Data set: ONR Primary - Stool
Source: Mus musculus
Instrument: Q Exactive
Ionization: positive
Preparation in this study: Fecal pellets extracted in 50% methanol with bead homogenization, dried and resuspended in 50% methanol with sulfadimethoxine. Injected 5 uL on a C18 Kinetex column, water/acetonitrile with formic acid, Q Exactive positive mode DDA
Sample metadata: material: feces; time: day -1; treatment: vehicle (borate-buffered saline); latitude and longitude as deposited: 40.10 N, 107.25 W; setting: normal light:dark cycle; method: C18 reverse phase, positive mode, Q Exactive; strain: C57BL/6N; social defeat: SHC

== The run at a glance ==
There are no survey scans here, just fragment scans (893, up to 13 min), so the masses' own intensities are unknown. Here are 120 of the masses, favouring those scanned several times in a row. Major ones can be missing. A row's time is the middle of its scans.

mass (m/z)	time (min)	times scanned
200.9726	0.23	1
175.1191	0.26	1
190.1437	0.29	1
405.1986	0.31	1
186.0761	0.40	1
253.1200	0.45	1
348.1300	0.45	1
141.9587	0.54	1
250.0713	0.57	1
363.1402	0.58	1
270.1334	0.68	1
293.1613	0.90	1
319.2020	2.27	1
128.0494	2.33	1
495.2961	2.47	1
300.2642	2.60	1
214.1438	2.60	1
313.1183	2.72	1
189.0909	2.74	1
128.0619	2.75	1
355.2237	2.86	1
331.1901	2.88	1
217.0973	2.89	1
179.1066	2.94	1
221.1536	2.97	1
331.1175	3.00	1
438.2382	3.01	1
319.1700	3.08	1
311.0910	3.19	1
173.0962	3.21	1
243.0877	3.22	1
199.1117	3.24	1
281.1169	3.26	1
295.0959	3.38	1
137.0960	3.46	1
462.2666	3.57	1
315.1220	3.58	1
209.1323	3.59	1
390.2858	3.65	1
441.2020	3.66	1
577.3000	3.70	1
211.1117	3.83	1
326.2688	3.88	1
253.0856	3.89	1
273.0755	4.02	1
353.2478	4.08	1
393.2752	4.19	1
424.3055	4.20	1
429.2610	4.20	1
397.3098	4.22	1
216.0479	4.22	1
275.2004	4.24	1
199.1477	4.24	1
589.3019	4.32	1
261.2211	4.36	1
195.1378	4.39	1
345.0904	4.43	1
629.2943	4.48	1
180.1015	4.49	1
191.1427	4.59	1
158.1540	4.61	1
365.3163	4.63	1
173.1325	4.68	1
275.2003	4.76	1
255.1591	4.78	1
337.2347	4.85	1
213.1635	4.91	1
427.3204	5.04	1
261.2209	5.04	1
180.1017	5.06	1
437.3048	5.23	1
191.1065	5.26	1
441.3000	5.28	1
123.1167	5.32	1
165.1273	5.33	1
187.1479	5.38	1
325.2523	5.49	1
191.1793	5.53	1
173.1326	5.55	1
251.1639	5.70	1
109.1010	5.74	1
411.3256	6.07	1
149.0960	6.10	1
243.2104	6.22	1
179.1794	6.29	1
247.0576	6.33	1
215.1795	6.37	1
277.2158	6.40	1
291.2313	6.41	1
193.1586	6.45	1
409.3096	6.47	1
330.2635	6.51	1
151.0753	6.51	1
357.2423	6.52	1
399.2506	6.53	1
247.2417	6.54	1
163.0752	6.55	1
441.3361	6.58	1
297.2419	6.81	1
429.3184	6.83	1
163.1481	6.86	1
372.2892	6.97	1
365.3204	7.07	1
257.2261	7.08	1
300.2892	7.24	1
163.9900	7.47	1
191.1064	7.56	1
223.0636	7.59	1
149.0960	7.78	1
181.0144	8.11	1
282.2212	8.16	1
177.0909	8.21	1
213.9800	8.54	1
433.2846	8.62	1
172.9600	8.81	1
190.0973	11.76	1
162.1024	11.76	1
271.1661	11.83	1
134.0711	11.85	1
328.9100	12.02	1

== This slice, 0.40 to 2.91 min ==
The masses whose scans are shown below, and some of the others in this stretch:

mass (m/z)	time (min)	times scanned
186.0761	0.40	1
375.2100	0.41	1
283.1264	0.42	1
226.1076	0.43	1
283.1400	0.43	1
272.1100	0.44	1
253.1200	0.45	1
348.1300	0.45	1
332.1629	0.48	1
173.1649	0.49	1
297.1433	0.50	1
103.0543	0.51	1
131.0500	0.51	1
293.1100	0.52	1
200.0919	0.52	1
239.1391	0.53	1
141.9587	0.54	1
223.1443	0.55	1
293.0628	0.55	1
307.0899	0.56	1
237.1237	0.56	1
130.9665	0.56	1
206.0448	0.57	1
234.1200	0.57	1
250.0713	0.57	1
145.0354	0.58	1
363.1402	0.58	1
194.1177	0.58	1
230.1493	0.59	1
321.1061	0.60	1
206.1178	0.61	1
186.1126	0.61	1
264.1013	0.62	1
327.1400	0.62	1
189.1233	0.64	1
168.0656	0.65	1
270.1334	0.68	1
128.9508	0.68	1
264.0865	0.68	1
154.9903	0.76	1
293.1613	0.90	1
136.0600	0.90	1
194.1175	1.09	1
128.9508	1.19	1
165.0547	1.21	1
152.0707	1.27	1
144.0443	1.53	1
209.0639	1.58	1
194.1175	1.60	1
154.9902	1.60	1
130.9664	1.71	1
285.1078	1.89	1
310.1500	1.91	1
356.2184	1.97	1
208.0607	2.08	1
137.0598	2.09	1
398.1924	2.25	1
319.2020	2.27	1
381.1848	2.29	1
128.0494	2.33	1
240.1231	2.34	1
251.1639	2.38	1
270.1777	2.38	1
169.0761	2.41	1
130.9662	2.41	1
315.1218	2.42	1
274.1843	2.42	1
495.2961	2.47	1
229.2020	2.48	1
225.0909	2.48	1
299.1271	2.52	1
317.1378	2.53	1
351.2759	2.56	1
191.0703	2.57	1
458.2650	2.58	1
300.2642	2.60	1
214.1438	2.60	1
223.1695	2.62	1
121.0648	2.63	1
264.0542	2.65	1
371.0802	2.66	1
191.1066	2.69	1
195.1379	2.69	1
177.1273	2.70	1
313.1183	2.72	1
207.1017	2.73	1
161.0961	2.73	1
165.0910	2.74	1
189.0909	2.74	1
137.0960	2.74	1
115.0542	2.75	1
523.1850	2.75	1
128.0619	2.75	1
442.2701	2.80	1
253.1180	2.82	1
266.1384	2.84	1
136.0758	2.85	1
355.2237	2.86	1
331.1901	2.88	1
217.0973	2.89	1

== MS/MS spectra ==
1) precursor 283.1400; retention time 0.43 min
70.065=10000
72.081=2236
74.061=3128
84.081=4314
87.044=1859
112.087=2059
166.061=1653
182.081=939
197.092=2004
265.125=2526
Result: Formula candidates: C12H19N4O4+, score 0.35. Low-mass fragments fit 112.087 C5H10N3+, 87.044 C4H7O2+, 84.081 C5H10N+, 74.061 C3H8NO+, 72.081 C4H10N+, 70.065 C4H8N+. Commonly read as 84.081 (lysine or pipecolate immonium), 70.065 (proline immonium), though other structures fit.

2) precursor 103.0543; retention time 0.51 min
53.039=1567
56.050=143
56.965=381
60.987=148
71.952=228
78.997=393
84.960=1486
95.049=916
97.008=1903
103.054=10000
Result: Composition C8H7+; not identified further. A better scan would help confirm this.

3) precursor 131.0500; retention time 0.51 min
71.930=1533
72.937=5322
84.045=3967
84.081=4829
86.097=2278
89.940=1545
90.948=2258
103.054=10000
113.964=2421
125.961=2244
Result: Mass differences fit CO to 103.054. Low-mass fragments fit 103.054 C8H7+, 84.081 C5H10N+. Commonly read as 84.081 (lysine or pipecolate immonium), though other structures fit.

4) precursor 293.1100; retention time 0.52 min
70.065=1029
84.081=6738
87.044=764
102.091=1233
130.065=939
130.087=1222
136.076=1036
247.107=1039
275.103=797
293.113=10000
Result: Ion C14H17N2O5+, likely [M+H]+ of C14H16N2O5; structure open.
Peaks:
- 70.065 = C4H8N+
- 84.081 = C5H10N+
- 87.044 = C4H7O2+
- 102.091 = C5H12NO+
- 130.065 = C9H8N+
- 130.087 = C6H12NO2+
- 136.076 = C8H10NO+
- 247.107 = C13H15N2O3+
- 275.103 = C14H15N2O4+
- 293.113 = C14H17N2O5+ (precursor)

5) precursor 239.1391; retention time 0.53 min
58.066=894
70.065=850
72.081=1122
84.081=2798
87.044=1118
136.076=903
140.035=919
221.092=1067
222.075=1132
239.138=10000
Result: Composition C12H19N2O3+; not identified further. A better scan would help confirm this.
Peaks:
- 58.066 = C3H8N+
- 70.065 = C4H8N+
- 72.081 = C4H10N+
- 84.081 = C5H10N+
- 87.044 = C4H7O2+
- 136.076 = C8H10NO+
- 140.035 = C6H6NO3+
- 239.138 = C12H19N2O3+ (precursor)
Possible structures for C12H18N2O3 [M+H]+ (probability):
- NCCCNC(Cc1ccc(O)cc1)C(=O)O (0.34)
- 6-amino-2-(4-hydroxyanilino)hexanoic acid, NCCCCC(Nc1ccc(O)cc1)C(=O)O (0.07)
- something else (0.59)

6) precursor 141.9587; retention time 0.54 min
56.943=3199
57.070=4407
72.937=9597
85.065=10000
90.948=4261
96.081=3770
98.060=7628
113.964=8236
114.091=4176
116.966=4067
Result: Reads as iron adduct ion (FeC3H4NO2+). A better scan would help confirm this.

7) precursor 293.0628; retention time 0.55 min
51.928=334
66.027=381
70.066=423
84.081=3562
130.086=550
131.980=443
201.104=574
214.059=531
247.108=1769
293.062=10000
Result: Low-mass fragments fit 130.086 C6H12NO2+, 84.081 C5H10N+, 70.066 C4H8N+. Commonly read as 84.081 (lysine or pipecolate immonium), though other structures fit.

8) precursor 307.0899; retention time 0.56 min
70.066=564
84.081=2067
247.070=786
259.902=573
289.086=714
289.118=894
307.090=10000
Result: Ion formula probably C12H16N2NaO6+. A better scan would help confirm this.
Peaks:
- 70.066 = C4H8N+
- 84.081 = C5H10N+
- 247.070 = C10H12N2NaO4+
- 307.090 = C12H16N2NaO6+ (precursor)

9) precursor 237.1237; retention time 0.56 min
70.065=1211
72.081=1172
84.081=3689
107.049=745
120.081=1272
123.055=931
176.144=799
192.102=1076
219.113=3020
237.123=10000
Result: Ion C12H17N2O3+, likely [M+H]+ of C12H16N2O3; structure open.
Peaks:
- 70.065 = C4H8N+
- 72.081 = C4H10N+
- 84.081 = C5H10N+
- 107.049 = C7H7O+
- 120.081 = C8H10N+
- 123.055 = C6H7N2O+
- 192.102 = C11H14NO2+
- 219.113 = C12H15N2O2+
- 237.123 = C12H17N2O3+ (precursor)

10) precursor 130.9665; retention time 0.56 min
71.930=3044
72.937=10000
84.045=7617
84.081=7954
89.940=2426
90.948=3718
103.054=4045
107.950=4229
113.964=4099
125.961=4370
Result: Reads as iron adduct ion (FeC2H5NO2+).

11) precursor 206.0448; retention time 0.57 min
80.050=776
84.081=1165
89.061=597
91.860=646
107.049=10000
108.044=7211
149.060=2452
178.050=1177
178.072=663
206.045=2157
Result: Ion formula probably C10H8NO4+.
Peaks:
- 107.049 = C7H7O+
- 108.044 = C6H6NO+
- 178.050 = C9H8NO3+
- 206.045 = C10H8NO4+ (precursor)
Possible structures for C10H7NO4 [M+H]+ (probability):
- xanthurenic acid, O=C(O)c1cc(O)c2cccc(O)c2n1 (0.42)
- something else (0.58)

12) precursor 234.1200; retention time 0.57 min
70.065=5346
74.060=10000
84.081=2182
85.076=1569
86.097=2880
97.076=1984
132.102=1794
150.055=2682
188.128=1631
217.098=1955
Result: Formula candidates: C7H16N5O4+, score 0.42. Low-mass fragments fit 132.102 C6H14NO2+, 97.076 C5H9N2+, 86.097 C5H12N+, 85.076 C4H9N2+, 84.081 C5H10N+, 74.060 C3H8NO+, 70.065 C4H8N+. Commonly read as 86.097 (leucine or isoleucine immonium), 84.081 (lysine or pipecolate immonium), 70.065 (proline immonium), though other structures fit.

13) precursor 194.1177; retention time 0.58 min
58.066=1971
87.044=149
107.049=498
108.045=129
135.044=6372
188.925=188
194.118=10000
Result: Tentatively (4-carboxyphenyl)methyl-trimethylazanium, C[N+](C)(C)Cc1ccc(C(=O)O)cc1 (C11H16NO2, [M]+).
Peaks:
- 58.066 = C3H8N+
- 107.049 = C7H7O+
- 135.044 = C8H7O2+
- 194.118 = C11H16NO2+ (precursor)
Possible structures for C11H16NO2 [M]+ (probability):
- (4-carboxyphenyl)methyl-trimethylazanium, C[N+](C)(C)Cc1ccc(C(=O)O)cc1 (0.58)
- (3-carboxyphenyl)methyl-trimethylazanium, C[N+](C)(C)Cc1cccc(C(=O)O)c1 (0.06)
- something else (0.36)

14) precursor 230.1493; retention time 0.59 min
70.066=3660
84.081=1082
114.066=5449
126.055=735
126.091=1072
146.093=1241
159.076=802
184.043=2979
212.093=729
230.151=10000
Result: Low-mass fragments fit 159.076 C6H11N2O3+, 146.093 C5H12N3O2+, 126.091 C7H12NO+, 126.055 C6H8NO2+, 114.066 C4H8N3O+, 84.081 C5H10N+, 70.066 C4H8N+. Commonly read as 84.081 (lysine or pipecolate immonium), 70.066 (proline immonium), though other structures fit.

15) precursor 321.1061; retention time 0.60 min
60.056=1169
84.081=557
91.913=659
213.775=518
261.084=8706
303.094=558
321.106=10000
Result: Ion formula probably C13H18N2NaO6+. A better scan would help confirm this.
Peaks:
- 84.081 = C5H10N+
- 261.084 = C11H14N2NaO4+
- 303.094 = C13H16N2NaO5+
- 321.106 = C13H18N2NaO6+ (precursor)

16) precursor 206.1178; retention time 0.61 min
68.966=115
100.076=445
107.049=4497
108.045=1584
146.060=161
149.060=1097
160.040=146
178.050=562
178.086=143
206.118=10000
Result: Ion C12H16NO2+, likely [M+H]+ of C12H15NO2; structure open.
Peaks:
- 100.076 = C5H10NO+
- 107.049 = C7H7O+
- 108.045 = C6H6NO+
- 149.060 = C9H9O2+
- 206.118 = C12H16NO2+ (precursor)
Possible structures (probability):
- N-cyclopropyl-3-(4-hydroxyphenyl)propanamide, O=C(CCc1ccc(O)cc1)NC1CC1 as [M+H]+ (0.26)
- O=C(CCc1ccc(O)cc1)NCCCO as [M+H-H2O]+ (in silico) (0.03)
- something else (0.71)

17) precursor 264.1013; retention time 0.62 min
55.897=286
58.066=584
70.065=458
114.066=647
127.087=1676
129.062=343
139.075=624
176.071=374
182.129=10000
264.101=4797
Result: Formula candidates: C9H18N3O4S+, score 0.69. Assuming C9H18N3O4S+: assigned ions: 182.129 C9H16N3O+, 139.075 C8H11O2+, 127.087 C6H11N2O+, 114.066 C4H8N3O+, 70.065 C4H8N+, 58.066 C3H8N+.

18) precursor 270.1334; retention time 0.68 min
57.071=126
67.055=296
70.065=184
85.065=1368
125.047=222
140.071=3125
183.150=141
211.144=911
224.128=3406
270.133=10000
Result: Ion formula probably C13H20NO5+. A better scan would help confirm this.
Peaks:
- 67.055 = C5H7+
- 70.065 = C4H8N+
- 85.065 = C5H9O+
- 140.071 = C7H10NO2+
- 224.128 = C12H18NO3+
- 270.133 = C13H20NO5+ (precursor)

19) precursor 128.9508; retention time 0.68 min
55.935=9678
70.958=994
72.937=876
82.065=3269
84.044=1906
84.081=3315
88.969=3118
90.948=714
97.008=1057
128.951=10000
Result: Reads as inorganic or metal-containing ion.

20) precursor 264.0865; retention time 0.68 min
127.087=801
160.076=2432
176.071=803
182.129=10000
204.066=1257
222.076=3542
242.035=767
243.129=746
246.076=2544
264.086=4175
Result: Ion formula probably C13H14NO5+. Another ion of the same compound would help confirm this.

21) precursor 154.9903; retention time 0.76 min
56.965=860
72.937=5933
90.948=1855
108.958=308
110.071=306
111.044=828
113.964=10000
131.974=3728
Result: Reads as inorganic or metal-containing ion.

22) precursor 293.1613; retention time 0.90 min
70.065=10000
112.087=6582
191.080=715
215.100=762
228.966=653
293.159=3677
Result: Ion C14H21N4O3+, likely [M+H]+ of C14H20N4O3; structure open. A better scan would help confirm this.
Peaks:
- 70.065 = C4H8N+
- 112.087 = C5H10N3+
- 293.159 = C14H21N4O3+ (precursor)

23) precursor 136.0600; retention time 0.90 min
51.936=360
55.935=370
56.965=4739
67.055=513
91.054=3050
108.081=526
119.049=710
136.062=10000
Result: Low-mass fragments fit 67.055 C5H7+.

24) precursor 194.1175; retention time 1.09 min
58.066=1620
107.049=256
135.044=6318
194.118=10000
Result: Tentatively (4-carboxyphenyl)methyl-trimethylazanium, C[N+](C)(C)Cc1ccc(C(=O)O)cc1 (C11H16NO2, [M]+).
Peaks:
- 58.066 = C3H8N+
- 107.049 = C7H7O+
- 135.044 = C8H7O2+
- 194.118 = C11H16NO2+ (precursor)
Possible structures for C11H16NO2 [M]+ (probability):
- (4-carboxyphenyl)methyl-trimethylazanium, C[N+](C)(C)Cc1ccc(C(=O)O)cc1 (0.58)
- (3-carboxyphenyl)methyl-trimethylazanium, C[N+](C)(C)Cc1cccc(C(=O)O)c1 (0.06)
- something else (0.36)

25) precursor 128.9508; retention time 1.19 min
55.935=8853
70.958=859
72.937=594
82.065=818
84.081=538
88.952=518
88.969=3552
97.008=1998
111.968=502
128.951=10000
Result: Reads as inorganic or metal-containing ion.

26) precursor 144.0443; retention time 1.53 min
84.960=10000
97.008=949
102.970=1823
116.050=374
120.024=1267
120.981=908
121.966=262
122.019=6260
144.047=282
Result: Ion formula probably C9H6NO+. A better scan would help confirm this. Much of the strong signal is not assigned to this ion.

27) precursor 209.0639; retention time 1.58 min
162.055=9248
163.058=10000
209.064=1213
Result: Composition C10H10NO4+; not identified further. The selected precursor is its M+1 isotope peak.

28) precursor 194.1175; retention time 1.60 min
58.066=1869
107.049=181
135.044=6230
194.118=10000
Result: Tentatively (4-carboxyphenyl)methyl-trimethylazanium, C[N+](C)(C)Cc1ccc(C(=O)O)cc1 (C11H16NO2, [M]+).
Peaks:
- 58.066 = C3H8N+
- 135.044 = C8H7O2+
- 194.118 = C11H16NO2+ (precursor)
Possible structures for C11H16NO2 [M]+ (probability):
- (4-carboxyphenyl)methyl-trimethylazanium, C[N+](C)(C)Cc1ccc(C(=O)O)cc1 (0.58)
- (3-carboxyphenyl)methyl-trimethylazanium, C[N+](C)(C)Cc1cccc(C(=O)O)c1 (0.06)
- something else (0.36)

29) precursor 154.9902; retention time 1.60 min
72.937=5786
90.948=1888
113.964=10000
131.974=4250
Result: Reads as inorganic or metal-containing ion.

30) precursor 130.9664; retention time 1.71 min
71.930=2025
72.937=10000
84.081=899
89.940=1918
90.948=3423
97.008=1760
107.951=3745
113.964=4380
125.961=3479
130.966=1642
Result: Reads as inorganic or metal-containing ion.

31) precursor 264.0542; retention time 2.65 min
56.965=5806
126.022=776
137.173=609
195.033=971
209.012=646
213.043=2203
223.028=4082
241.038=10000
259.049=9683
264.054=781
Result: Reads as metal adduct ion.

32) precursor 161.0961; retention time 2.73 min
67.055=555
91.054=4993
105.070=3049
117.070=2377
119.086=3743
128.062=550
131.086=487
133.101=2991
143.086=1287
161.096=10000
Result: Composition C11H13O+; not identified further.
Peaks:
- 67.055 = C5H7+
- 91.054 = C7H7+
- 105.070 = C8H9+
- 117.070 = C9H9+
- 119.086 = C9H11+
- 128.062 = C10H8+•
- 131.086 = C10H11+
- 133.101 = C10H13+
- 143.086 = C11H11+
- 161.096 = C11H13O+ (precursor)

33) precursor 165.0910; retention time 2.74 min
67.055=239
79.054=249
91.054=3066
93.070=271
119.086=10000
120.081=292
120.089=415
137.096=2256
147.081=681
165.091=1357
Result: Composition C10H13O2+; not identified further.
Peaks:
- 91.054 = C7H7+
- 119.086 = C9H11+
- 137.096 = C9H13O+
- 147.081 = C10H11O+
- 165.091 = C10H13O2+ (precursor)

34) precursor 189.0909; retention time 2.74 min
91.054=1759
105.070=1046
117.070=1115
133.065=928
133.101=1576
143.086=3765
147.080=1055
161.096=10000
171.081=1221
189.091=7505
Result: Composition C12H13O2+; not identified further.
Peaks:
- 91.054 = C7H7+
- 105.070 = C8H9+
- 117.070 = C9H9+
- 133.065 = C9H9O+
- 133.101 = C10H13+
- 143.086 = C11H11+
- 147.080 = C10H11O+
- 161.096 = C11H13O+
- 171.081 = C12H11O+
- 189.091 = C12H13O2+ (precursor)

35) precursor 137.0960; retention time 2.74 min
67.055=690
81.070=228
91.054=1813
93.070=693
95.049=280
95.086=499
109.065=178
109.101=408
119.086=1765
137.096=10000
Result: Composition C9H13O+; not identified further.
Peaks:
- 67.055 = C5H7+
- 81.070 = C6H9+
- 91.054 = C7H7+
- 93.070 = C7H9+
- 95.049 = C6H7O+
- 95.086 = C7H11+
- 109.065 = C7H9O+
- 109.101 = C8H13+
- 119.086 = C9H11+
- 137.096 = C9H13O+ (precursor)

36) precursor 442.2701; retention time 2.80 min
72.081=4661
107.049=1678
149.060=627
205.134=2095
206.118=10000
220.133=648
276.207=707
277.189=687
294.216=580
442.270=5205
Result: Ion C25H36N3O4+, likely [M+H]+ of C25H35N3O4; structure open. Likely class: Phenols.
Peaks:
- 72.081 = C4H10N+
- 107.049 = C7H7O+
- 149.060 = C9H9O2+
- 205.134 = C12H17N2O+
- 206.118 = C12H16NO2+
- 220.133 = C13H18NO2+
- 276.207 = C16H26N3O+
- 442.270 = C25H36N3O4+ (precursor)
Possible structures for C25H35N3O4 [M+H]+ (probability):
- NCCCCN(CCCNC(=O)CCc1ccc(O)cc1)C(=O)CCc1ccc(O)cc1 (in silico) (0.17)
- O=C(CCc1ccc(O)cc1)NCCCCNCCCNC(=O)CCc1ccc(O)cc1 (in silico) (0.03)
- something else (0.80)

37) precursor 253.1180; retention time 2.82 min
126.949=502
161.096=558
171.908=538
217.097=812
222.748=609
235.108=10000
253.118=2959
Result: Ion C12H17N2O4+, likely [M+H]+ of C12H16N2O4; structure open.
Peaks:
- 161.096 = C11H13O+
- 217.097 = C12H13N2O2+
- 235.108 = C12H15N2O3+
- 253.118 = C12H17N2O4+ (precursor)
Possible structures for C12H16N2O4 [M+H]+ (probability):
- 3-ethyl-2,5-pyrazinedipropanoic acid, CCc1nc(CCC(=O)O)cnc1CCC(=O)O (0.17)
- something else (0.83)

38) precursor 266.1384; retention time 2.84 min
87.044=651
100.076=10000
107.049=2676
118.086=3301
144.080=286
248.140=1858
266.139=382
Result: Composition C14H20NO4+; not identified further.
Peaks:
- 87.044 = C4H7O2+
- 100.076 = C5H10NO+
- 107.049 = C7H7O+
- 118.086 = C5H12NO2+
- 266.139 = C14H20NO4+ (precursor)

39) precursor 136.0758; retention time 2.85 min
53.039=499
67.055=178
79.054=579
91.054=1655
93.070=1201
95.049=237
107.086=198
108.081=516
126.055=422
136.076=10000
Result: Composition C8H10NO+; not identified further.
Peaks:
- 53.039 = C4H5+
- 67.055 = C5H7+
- 79.054 = C6H7+
- 91.054 = C7H7+
- 93.070 = C7H9+
- 95.049 = C6H7O+
- 108.081 = C7H10N+
- 136.076 = C8H10NO+ (precursor)

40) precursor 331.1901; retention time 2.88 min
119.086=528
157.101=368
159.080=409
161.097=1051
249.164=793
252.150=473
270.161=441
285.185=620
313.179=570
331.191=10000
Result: Precursor ion composition C20H27O4+; no structure assigned.
Peaks:
- 119.086 = C9H11+
- 157.101 = C12H13+
- 159.080 = C11H11O+
- 161.097 = C11H13O+
- 249.164 = C19H21+
- 252.150 = C18H20O+•
- 270.161 = C18H22O2+•
- 285.185 = C19H25O2+
- 313.179 = C20H25O3+
- 331.191 = C20H27O4+ (precursor)

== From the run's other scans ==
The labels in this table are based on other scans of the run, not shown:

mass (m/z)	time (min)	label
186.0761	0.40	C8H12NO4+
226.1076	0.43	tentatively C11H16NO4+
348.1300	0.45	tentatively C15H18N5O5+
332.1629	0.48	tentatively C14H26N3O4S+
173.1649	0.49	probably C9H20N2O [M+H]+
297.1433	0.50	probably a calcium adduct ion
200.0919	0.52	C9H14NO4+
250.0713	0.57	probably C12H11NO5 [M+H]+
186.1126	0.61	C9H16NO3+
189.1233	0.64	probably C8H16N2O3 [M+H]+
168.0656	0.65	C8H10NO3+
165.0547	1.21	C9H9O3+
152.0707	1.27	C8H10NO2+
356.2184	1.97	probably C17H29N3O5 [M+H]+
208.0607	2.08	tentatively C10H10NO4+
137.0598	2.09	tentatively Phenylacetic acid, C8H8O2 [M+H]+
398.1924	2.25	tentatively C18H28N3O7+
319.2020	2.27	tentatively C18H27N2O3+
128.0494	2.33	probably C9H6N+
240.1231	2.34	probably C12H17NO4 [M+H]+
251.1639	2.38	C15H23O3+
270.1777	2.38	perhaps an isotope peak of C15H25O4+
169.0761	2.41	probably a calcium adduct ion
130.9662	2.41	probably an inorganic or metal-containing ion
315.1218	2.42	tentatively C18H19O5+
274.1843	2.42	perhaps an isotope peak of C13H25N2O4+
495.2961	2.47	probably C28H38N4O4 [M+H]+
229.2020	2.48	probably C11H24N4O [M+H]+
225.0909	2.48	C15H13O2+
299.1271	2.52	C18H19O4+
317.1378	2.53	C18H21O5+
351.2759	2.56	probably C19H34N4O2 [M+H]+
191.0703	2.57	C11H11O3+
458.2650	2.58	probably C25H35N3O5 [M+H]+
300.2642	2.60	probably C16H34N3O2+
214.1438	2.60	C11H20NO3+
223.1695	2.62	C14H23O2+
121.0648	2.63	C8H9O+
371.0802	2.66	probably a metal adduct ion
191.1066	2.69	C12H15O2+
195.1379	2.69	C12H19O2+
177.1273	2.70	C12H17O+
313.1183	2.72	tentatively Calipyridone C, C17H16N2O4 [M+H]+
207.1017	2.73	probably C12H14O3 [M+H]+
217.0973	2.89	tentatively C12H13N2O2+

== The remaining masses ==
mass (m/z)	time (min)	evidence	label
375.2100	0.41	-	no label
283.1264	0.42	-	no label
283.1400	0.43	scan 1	no label
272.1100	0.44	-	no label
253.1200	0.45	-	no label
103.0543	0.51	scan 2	probably C8H7+
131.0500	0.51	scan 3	no label
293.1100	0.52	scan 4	probably C14H16N2O5 [M+H]+
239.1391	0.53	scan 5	probably C12H19N2O3+
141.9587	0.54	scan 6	probably an iron adduct ion
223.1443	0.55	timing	probably [M+NH4]+ of the molecule that gives 206.1178 (C12H15NO2)
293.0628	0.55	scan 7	no label
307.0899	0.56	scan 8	tentatively C12H16N2NaO6+
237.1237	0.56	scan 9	probably C12H16N2O3 [M+H]+
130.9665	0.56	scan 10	probably an iron adduct ion
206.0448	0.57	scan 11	tentatively C10H8NO4+
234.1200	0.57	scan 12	no label
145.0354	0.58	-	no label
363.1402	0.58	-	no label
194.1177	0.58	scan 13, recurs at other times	tentatively (4-carboxyphenyl)methyl-trimethylazanium, C11H16NO2 [M]+, usually a lab contaminant (perhaps background, or a peak's tail)
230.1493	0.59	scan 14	no label
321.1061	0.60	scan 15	tentatively C13H18N2NaO6+
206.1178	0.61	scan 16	probably C12H15NO2 [M+H]+
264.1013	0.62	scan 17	no label
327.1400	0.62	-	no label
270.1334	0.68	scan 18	tentatively C13H20NO5+
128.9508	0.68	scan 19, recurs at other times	probably an inorganic or metal-containing ion (perhaps background, or a peak's tail)
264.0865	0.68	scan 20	tentatively C13H14NO5+
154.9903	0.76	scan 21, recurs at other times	probably an inorganic or metal-containing ion (perhaps background, or a peak's tail)
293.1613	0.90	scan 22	probably C14H20N4O3 [M+H]+
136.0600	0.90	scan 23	no label
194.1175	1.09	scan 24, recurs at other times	tentatively (4-carboxyphenyl)methyl-trimethylazanium, C11H16NO2 [M]+, usually a lab contaminant (perhaps background, or a peak's tail)
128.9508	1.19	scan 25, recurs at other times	probably an inorganic or metal-containing ion (perhaps background, or a peak's tail)
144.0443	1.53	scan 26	tentatively C9H6NO+ (the spectrum may be mixed)
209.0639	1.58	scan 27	perhaps an isotope peak of C10H10NO4+
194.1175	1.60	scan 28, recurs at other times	tentatively (4-carboxyphenyl)methyl-trimethylazanium, C11H16NO2 [M]+, usually a lab contaminant (perhaps background, or a peak's tail)
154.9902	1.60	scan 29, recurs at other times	probably an inorganic or metal-containing ion (perhaps background, or a peak's tail)
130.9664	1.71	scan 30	probably an inorganic or metal-containing ion
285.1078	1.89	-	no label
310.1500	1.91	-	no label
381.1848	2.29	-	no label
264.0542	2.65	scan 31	probably a metal adduct ion
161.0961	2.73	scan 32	C11H13O+
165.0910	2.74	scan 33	C10H13O2+
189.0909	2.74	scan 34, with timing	probably [M+H-H2O]+ of the molecule that gives 207.1017 (C12H14O3)
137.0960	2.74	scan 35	C9H13O+
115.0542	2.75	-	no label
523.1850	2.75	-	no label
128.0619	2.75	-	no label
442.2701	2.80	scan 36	probably C25H35N3O4 [M+H]+
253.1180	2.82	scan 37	probably C12H16N2O4 [M+H]+
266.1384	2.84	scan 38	C14H20NO4+
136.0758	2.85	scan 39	C8H10NO+
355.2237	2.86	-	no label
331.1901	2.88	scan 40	C20H27O4+

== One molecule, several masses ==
- At 0.61 min, 2 masses probably come from one molecule, C12H15NO2: 206.1178 [M+H]+ and 223.1443 [M+NH4]+.
- At 2.73 min, 2 masses probably come from one molecule, C12H14O3: 207.1017 [M+H]+ and 189.0909 [M+H-H2O]+.